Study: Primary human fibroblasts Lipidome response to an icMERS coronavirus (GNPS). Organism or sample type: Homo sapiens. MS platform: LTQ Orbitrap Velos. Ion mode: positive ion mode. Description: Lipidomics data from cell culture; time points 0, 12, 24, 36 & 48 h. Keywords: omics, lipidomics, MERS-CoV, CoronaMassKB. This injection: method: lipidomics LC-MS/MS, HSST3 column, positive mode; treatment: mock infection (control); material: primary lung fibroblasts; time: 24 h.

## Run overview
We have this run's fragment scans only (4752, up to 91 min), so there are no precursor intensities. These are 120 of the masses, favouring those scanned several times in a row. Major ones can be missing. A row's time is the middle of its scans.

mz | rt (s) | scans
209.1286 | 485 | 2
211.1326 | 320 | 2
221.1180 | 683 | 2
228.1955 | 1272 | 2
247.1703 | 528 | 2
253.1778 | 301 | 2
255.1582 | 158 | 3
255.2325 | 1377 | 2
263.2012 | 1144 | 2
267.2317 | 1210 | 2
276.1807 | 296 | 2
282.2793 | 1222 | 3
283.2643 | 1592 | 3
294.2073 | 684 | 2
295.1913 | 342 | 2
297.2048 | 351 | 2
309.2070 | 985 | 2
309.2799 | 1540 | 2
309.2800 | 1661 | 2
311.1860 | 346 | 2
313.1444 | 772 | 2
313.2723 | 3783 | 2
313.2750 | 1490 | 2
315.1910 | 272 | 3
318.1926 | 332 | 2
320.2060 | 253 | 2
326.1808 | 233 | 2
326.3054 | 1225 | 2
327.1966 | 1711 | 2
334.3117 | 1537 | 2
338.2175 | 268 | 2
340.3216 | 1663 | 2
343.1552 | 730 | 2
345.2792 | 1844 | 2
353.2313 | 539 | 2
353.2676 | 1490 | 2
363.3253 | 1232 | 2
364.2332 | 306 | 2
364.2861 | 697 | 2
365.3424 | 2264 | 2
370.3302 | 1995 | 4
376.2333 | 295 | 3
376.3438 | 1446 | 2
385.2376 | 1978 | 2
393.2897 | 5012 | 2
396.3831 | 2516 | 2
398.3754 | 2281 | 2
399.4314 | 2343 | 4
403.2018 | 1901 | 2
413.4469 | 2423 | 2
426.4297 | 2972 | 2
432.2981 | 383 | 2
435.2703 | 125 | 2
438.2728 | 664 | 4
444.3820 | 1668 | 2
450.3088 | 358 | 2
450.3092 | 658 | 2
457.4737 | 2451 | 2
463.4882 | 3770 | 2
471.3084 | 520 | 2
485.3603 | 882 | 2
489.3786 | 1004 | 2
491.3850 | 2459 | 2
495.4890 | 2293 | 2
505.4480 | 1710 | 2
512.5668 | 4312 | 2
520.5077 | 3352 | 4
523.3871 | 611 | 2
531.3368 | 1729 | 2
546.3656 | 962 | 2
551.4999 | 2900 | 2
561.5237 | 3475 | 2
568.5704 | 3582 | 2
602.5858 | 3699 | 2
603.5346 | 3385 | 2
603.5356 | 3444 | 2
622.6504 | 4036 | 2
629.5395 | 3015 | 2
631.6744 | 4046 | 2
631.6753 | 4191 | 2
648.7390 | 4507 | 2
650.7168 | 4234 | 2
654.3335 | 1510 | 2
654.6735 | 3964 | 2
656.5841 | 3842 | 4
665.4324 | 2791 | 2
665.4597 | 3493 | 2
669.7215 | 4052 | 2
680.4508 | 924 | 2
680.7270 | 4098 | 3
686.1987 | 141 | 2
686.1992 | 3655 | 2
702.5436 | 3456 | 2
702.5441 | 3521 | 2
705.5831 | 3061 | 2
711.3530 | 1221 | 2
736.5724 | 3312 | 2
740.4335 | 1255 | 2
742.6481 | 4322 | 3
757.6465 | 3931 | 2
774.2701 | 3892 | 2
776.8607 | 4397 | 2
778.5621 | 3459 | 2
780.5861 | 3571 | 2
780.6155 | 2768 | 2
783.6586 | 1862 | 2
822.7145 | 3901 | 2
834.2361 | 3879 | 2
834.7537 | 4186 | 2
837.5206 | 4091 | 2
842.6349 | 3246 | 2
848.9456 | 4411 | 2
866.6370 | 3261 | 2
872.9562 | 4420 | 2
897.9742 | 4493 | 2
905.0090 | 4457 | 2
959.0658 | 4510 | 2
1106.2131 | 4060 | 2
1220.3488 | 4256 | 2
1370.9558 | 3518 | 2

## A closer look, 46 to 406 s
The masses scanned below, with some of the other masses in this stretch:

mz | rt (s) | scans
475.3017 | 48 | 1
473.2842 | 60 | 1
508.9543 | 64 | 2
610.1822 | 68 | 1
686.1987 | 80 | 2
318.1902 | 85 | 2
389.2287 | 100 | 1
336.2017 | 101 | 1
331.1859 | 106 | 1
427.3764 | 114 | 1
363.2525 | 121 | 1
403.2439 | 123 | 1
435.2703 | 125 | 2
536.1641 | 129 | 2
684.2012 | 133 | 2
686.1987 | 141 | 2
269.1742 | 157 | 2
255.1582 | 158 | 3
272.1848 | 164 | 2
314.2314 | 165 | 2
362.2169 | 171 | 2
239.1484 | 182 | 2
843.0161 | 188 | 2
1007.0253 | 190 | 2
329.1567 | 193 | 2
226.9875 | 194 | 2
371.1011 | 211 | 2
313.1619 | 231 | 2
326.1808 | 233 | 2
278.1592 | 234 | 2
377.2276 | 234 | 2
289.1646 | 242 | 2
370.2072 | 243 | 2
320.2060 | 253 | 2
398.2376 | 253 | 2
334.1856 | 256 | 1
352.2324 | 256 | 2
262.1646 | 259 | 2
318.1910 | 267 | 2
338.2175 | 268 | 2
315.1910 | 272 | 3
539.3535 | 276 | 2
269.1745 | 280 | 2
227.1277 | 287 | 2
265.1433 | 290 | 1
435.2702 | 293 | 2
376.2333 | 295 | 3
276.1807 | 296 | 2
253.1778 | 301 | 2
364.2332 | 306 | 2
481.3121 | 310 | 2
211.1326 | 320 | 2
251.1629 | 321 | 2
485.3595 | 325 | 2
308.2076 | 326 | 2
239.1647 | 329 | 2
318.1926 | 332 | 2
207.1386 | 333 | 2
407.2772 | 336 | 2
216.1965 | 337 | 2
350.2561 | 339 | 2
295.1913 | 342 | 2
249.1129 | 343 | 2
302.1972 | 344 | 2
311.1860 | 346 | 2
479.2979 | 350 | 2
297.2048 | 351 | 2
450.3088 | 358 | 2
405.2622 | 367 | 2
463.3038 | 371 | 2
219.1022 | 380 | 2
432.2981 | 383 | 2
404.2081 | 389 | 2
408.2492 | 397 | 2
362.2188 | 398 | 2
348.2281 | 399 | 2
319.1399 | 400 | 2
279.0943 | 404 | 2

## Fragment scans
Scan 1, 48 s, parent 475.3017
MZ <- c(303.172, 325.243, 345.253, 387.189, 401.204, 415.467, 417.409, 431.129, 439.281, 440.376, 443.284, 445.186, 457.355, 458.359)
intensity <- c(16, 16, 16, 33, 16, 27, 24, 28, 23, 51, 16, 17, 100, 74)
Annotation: Losses from the precursor: 2 H2O to 439.281.

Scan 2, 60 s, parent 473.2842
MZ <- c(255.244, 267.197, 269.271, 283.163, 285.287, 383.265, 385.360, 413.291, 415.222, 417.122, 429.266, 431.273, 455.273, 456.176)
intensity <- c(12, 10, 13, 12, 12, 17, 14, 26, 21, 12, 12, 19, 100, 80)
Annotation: Losses from the precursor: H2O to 455.273, C2H2O to 431.273.

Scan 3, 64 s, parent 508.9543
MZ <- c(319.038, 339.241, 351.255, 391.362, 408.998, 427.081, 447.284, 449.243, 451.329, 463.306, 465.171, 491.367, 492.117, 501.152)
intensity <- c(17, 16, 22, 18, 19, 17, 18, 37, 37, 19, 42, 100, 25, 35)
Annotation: Likely inorganic or metal-containing ion. A better scan would help confirm this. Estimated probability 0.78.

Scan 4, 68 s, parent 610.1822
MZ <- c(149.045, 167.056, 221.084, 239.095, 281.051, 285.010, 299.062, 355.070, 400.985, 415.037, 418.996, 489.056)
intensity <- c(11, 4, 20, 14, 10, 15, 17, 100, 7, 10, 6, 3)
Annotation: Likely siloxane background ion. A better scan would help confirm this. Estimated probability 0.93.

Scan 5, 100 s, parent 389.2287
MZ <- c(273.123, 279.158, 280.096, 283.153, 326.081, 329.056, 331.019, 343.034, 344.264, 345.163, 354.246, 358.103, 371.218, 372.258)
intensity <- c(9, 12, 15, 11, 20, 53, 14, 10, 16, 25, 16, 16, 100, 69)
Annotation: Losses from the precursor: H2O to 371.218.

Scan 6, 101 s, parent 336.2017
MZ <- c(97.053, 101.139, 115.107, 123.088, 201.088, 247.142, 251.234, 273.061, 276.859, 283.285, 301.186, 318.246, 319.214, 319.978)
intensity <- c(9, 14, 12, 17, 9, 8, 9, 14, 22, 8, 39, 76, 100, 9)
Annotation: Tentative composition C15H30NO7+. This ion alone may not settle the call. Much of the strong signal is not assigned to this ion.

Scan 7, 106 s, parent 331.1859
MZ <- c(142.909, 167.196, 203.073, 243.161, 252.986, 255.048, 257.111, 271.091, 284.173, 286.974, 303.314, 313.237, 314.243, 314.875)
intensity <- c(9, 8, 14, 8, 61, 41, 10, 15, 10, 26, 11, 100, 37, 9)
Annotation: Tentative composition C15H27N2O6+. This ion alone may not settle the call. Much of the strong signal is not assigned to this ion.

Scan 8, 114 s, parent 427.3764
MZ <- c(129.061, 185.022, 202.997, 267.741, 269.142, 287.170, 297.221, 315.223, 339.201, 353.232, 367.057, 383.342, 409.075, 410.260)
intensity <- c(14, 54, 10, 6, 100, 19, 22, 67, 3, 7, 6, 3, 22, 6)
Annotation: Tentative composition C26H51O4+. A better scan would help confirm this. Much of the strong signal is not assigned to this ion.

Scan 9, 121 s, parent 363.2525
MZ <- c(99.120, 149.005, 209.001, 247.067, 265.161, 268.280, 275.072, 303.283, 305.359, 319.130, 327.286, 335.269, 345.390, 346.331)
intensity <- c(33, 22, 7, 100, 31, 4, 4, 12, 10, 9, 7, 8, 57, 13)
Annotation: Tentative composition C22H35O4+. A better scan would help confirm this. Much of the strong signal is not assigned to this ion.

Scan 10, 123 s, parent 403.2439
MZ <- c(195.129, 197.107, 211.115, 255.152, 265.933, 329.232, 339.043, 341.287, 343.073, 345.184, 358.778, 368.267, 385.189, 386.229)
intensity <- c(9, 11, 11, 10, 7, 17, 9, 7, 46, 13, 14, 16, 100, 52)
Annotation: Tentative composition C22H36NaO5+. A better scan would help confirm this. Much of the strong signal is not assigned to this ion.

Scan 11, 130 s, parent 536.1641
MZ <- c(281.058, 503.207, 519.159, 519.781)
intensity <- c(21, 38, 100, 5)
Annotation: Likely siloxane background ion. A better scan would help confirm this. Estimated probability 0.93.

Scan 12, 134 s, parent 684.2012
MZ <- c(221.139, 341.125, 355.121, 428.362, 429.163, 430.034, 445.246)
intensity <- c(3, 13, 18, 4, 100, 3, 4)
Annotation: Likely siloxane background ion. A better scan would help confirm this. Estimated probability 0.93.

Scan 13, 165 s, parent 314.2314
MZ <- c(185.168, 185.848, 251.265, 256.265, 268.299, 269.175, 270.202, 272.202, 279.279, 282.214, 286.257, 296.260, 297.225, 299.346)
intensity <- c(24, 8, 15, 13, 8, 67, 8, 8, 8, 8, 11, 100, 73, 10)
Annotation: Tentative composition C17H32NO4+. A better scan would help confirm this. Much of the strong signal is not assigned to this ion.

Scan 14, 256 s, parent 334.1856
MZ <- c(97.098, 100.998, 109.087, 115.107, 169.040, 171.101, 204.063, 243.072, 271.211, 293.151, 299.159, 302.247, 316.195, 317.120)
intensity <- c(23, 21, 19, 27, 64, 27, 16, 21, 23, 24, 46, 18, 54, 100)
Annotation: No confident match or formula.

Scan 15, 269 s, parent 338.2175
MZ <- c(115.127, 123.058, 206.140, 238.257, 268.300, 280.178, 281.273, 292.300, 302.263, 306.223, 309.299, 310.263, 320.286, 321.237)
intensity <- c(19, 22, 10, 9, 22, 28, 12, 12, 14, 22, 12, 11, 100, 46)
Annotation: Tentative composition C15H32NO7+. This ion alone may not settle the call. Much of the strong signal is not assigned to this ion.

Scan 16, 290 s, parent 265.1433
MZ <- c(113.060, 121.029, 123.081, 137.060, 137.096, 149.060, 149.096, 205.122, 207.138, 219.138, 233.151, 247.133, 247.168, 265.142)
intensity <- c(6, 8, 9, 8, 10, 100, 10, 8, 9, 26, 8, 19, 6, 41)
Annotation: The ion is C15H21O4+. A better scan would help confirm this. Estimated probability 0.94.
Peak formulas, by exact mass:
- 265.142 C15H21O4+ (precursor)
- 247.133 C15H19O3+ loss of H2O
- 219.138 C14H19O2+ loss of CH2O2
- 207.138 C13H19O2+ loss of C2H2O2
- 205.122 C13H17O2+ loss of C2H4O2
- 149.096 C10H13O+ loss of C5H8O3
- 149.060 C9H9O2+ loss of C6H12O2
- 137.096 C9H13O+ loss of C6H8O3
- 137.060 C8H9O2+ loss of C7H12O2
- 123.081 C8H11O+ loss of C7H10O3
- 121.029 C7H5O2+ loss of C8H16O2
- 113.060 C6H9O2+ loss of C9H12O2

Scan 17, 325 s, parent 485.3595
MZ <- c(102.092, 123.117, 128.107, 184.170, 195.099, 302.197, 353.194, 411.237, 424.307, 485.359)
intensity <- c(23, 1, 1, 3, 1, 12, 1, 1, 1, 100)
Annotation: C26H49N2O6+; most likely C26H48N2O6 as [M+H]+. No structure assigned. Estimated probability 0.95.
Peak formulas, by exact mass:
- 485.359 C26H49N2O6+ (precursor)
- 302.197 C15H28NO5+ loss of C11H21NO
- 184.170 C11H22NO+
- 128.107 C7H14NO+
- 123.117 C9H15+
- 102.092 C5H12NO+
Structure candidates for C26H48N2O6 [M+H]+, most likely first:
- CC1(C)CC(OC(=O)CCC(=O)OC2CC(C)(C)N(CCO)C(C)(C)C2)CC(C)(C)N1CCO, p=0.49
- CCON1C(C)(C)CC(OC(=O)CCC(=O)OC2CC(C)(C)N(OCC)C(C)(C)C2)CC1(C)C, p=0.08
- other, p=0.43

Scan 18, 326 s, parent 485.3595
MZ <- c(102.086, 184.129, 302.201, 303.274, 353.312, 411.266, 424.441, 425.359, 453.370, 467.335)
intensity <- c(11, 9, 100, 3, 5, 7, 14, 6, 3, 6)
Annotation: The ion is C26H49N2O6+. A better scan would help confirm this. Much of the strong signal is not assigned to this ion.

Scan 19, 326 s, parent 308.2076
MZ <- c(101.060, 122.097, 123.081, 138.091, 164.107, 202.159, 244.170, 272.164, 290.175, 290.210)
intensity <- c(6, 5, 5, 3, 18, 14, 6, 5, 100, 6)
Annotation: Tentative formulas, best first: C14H30NO6+ 0.61. The first would be C14H29NO6 as [M+H]+. Under C14H30NO6+: assigned ions: 164.107 C10H14NO+, 123.081 C8H11O+, 122.097 C8H12N+, 101.060 C5H9O2+.

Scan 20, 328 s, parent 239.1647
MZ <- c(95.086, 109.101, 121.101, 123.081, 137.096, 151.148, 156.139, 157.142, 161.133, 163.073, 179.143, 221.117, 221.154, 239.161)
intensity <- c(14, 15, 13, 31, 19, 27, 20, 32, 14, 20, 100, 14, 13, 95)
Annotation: Losses from the precursor: H2O to 221.154, C2H4O2 to 179.143. Fragments with one fitting formula: 161.133 C12H17+, 151.148 C11H19+, 121.101 C9H13+, 109.101 C8H13+, 95.086 C7H11+.

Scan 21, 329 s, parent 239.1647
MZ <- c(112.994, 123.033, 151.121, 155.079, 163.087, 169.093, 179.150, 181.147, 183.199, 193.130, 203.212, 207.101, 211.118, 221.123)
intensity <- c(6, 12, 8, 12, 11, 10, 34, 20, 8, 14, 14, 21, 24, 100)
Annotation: The ion is C14H23O3+. A better scan would help confirm this. Much of the strong signal is not assigned to this ion.

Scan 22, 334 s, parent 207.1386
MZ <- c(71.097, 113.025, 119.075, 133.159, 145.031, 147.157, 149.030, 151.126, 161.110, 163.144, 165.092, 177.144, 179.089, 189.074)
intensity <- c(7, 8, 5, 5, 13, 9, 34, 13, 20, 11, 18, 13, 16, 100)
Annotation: The ion is C13H19O2+. A better scan would help confirm this. Much of the strong signal is not assigned to this ion.

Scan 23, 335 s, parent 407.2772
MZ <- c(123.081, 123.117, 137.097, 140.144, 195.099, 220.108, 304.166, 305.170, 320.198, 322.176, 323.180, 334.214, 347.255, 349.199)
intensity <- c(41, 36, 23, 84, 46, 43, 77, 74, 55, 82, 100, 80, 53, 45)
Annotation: Losses from the precursor: C2H4O2 to 347.255. Fragments with one fitting formula: 140.144 C9H18N+, 123.117 C9H15+.

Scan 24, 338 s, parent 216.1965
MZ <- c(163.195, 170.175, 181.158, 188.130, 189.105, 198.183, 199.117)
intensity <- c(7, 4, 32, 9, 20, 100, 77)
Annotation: Tentative composition C12H26NO2+.

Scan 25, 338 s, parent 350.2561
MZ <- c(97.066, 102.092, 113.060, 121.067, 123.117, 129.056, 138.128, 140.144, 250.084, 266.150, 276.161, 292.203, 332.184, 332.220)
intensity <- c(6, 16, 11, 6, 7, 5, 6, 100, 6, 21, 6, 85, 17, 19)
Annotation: Fragments with one fitting formula: 140.144 C9H18N+, 138.128 C9H16N+.

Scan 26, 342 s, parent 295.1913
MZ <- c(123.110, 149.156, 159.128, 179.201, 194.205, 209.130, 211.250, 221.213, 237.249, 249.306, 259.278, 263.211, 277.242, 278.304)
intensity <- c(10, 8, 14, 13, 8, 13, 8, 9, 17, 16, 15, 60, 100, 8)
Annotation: The ion is C17H27O4+. A better scan would help confirm this. Much of the strong signal is not assigned to this ion.

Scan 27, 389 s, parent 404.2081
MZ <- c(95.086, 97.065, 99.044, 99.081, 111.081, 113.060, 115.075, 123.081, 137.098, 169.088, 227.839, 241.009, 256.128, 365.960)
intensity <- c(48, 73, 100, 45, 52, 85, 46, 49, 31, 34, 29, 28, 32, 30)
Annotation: The ion is C22H30NO6+. A better scan would help confirm this. Estimated probability 0.92.
Peak formulas, by exact mass:
- 169.088 C9H13O3+
- 137.098 C9H13O+
- 123.081 C8H11O+
- 115.075 C6H11O2+
- 113.060 C6H9O2+
- 111.081 C7H11O+
- 99.081 C6H11O+
- 99.044 C5H7O2+
- 97.065 C6H9O+
- 95.086 C7H11+

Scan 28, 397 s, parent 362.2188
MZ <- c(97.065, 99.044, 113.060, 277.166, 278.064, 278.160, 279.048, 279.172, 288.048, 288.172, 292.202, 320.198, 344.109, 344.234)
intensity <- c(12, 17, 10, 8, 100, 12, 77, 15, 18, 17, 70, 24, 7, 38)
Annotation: Tentative composition C17H32NO7+. A better scan would help confirm this.

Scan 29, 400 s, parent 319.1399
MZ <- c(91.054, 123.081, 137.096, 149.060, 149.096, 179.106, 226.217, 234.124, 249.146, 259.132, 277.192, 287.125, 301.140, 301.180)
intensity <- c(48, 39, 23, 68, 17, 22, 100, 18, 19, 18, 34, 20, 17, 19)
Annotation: Tentative composition C14H23O8+. A better scan would help confirm this.

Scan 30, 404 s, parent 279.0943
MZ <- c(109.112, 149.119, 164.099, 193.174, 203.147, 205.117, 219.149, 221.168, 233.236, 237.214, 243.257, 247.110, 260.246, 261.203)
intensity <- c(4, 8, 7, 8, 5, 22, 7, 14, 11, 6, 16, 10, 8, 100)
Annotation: Tentative composition C18H16OP+. A better scan would help confirm this.

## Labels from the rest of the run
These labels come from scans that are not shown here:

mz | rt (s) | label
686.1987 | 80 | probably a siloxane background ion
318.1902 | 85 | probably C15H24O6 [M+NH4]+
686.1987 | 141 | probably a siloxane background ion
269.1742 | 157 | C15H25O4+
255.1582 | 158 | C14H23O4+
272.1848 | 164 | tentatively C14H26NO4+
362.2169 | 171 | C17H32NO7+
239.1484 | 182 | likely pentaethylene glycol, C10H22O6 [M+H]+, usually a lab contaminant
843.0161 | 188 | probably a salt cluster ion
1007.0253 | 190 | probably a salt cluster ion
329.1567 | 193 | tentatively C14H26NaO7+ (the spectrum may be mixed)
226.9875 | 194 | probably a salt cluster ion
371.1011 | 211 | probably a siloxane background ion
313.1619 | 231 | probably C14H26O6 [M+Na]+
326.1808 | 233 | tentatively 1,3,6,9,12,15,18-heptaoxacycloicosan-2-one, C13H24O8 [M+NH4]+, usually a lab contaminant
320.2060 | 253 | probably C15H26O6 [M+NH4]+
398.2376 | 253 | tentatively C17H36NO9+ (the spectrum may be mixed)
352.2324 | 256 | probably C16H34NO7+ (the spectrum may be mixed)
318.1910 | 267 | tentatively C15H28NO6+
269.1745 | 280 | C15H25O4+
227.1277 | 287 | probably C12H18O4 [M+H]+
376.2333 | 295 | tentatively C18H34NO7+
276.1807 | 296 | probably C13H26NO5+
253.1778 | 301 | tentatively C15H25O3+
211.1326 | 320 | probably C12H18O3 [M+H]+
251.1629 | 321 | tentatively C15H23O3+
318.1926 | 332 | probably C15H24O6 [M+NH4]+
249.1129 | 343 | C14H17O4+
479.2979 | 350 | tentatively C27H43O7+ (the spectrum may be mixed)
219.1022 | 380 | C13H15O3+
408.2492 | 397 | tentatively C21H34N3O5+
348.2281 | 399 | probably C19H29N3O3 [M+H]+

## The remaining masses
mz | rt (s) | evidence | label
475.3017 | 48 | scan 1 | no label
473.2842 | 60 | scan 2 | no label
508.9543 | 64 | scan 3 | probably an inorganic or metal-containing ion
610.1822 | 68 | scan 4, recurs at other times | probably a siloxane background ion (perhaps background, or a peak's tail)
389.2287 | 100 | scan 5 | no label
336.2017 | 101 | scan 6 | tentatively C15H30NO7+ (the spectrum may be mixed)
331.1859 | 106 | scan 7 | tentatively C15H27N2O6+ (the spectrum may be mixed)
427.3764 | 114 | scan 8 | tentatively C26H51O4+ (the spectrum may be mixed)
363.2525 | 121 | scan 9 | tentatively C22H35O4+ (the spectrum may be mixed)
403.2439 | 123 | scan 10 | tentatively C22H36NaO5+ (the spectrum may be mixed)
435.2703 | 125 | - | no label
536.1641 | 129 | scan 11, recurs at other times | probably a siloxane background ion (perhaps background, or a peak's tail)
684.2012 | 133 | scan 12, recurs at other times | probably a siloxane background ion (perhaps background, or a peak's tail)
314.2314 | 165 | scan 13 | tentatively C17H32NO4+ (the spectrum may be mixed)
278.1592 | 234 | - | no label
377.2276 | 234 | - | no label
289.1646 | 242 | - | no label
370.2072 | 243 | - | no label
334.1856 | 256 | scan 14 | no label
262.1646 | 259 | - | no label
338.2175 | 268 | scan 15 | tentatively C15H32NO7+ (the spectrum may be mixed)
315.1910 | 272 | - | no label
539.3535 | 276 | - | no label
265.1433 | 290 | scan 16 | probably C15H21O4+
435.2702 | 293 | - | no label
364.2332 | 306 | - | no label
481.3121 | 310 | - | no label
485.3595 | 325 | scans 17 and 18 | probably C26H48N2O6 [M+H]+
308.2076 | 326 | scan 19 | no label
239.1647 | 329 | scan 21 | probably C14H23O3+ (the spectrum may be mixed)
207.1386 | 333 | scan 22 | probably C13H19O2+ (the spectrum may be mixed)
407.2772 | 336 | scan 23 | no label
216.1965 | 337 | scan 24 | tentatively C12H26NO2+
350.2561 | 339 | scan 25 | no label
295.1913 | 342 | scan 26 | probably C17H27O4+ (the spectrum may be mixed)
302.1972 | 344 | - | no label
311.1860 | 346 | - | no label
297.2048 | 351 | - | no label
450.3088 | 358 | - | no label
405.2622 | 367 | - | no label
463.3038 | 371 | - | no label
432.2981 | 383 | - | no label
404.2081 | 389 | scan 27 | probably C22H30NO6+
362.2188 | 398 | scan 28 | tentatively C17H32NO7+
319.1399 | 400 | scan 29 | tentatively C14H23O8+
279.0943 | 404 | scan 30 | tentatively C18H16OP+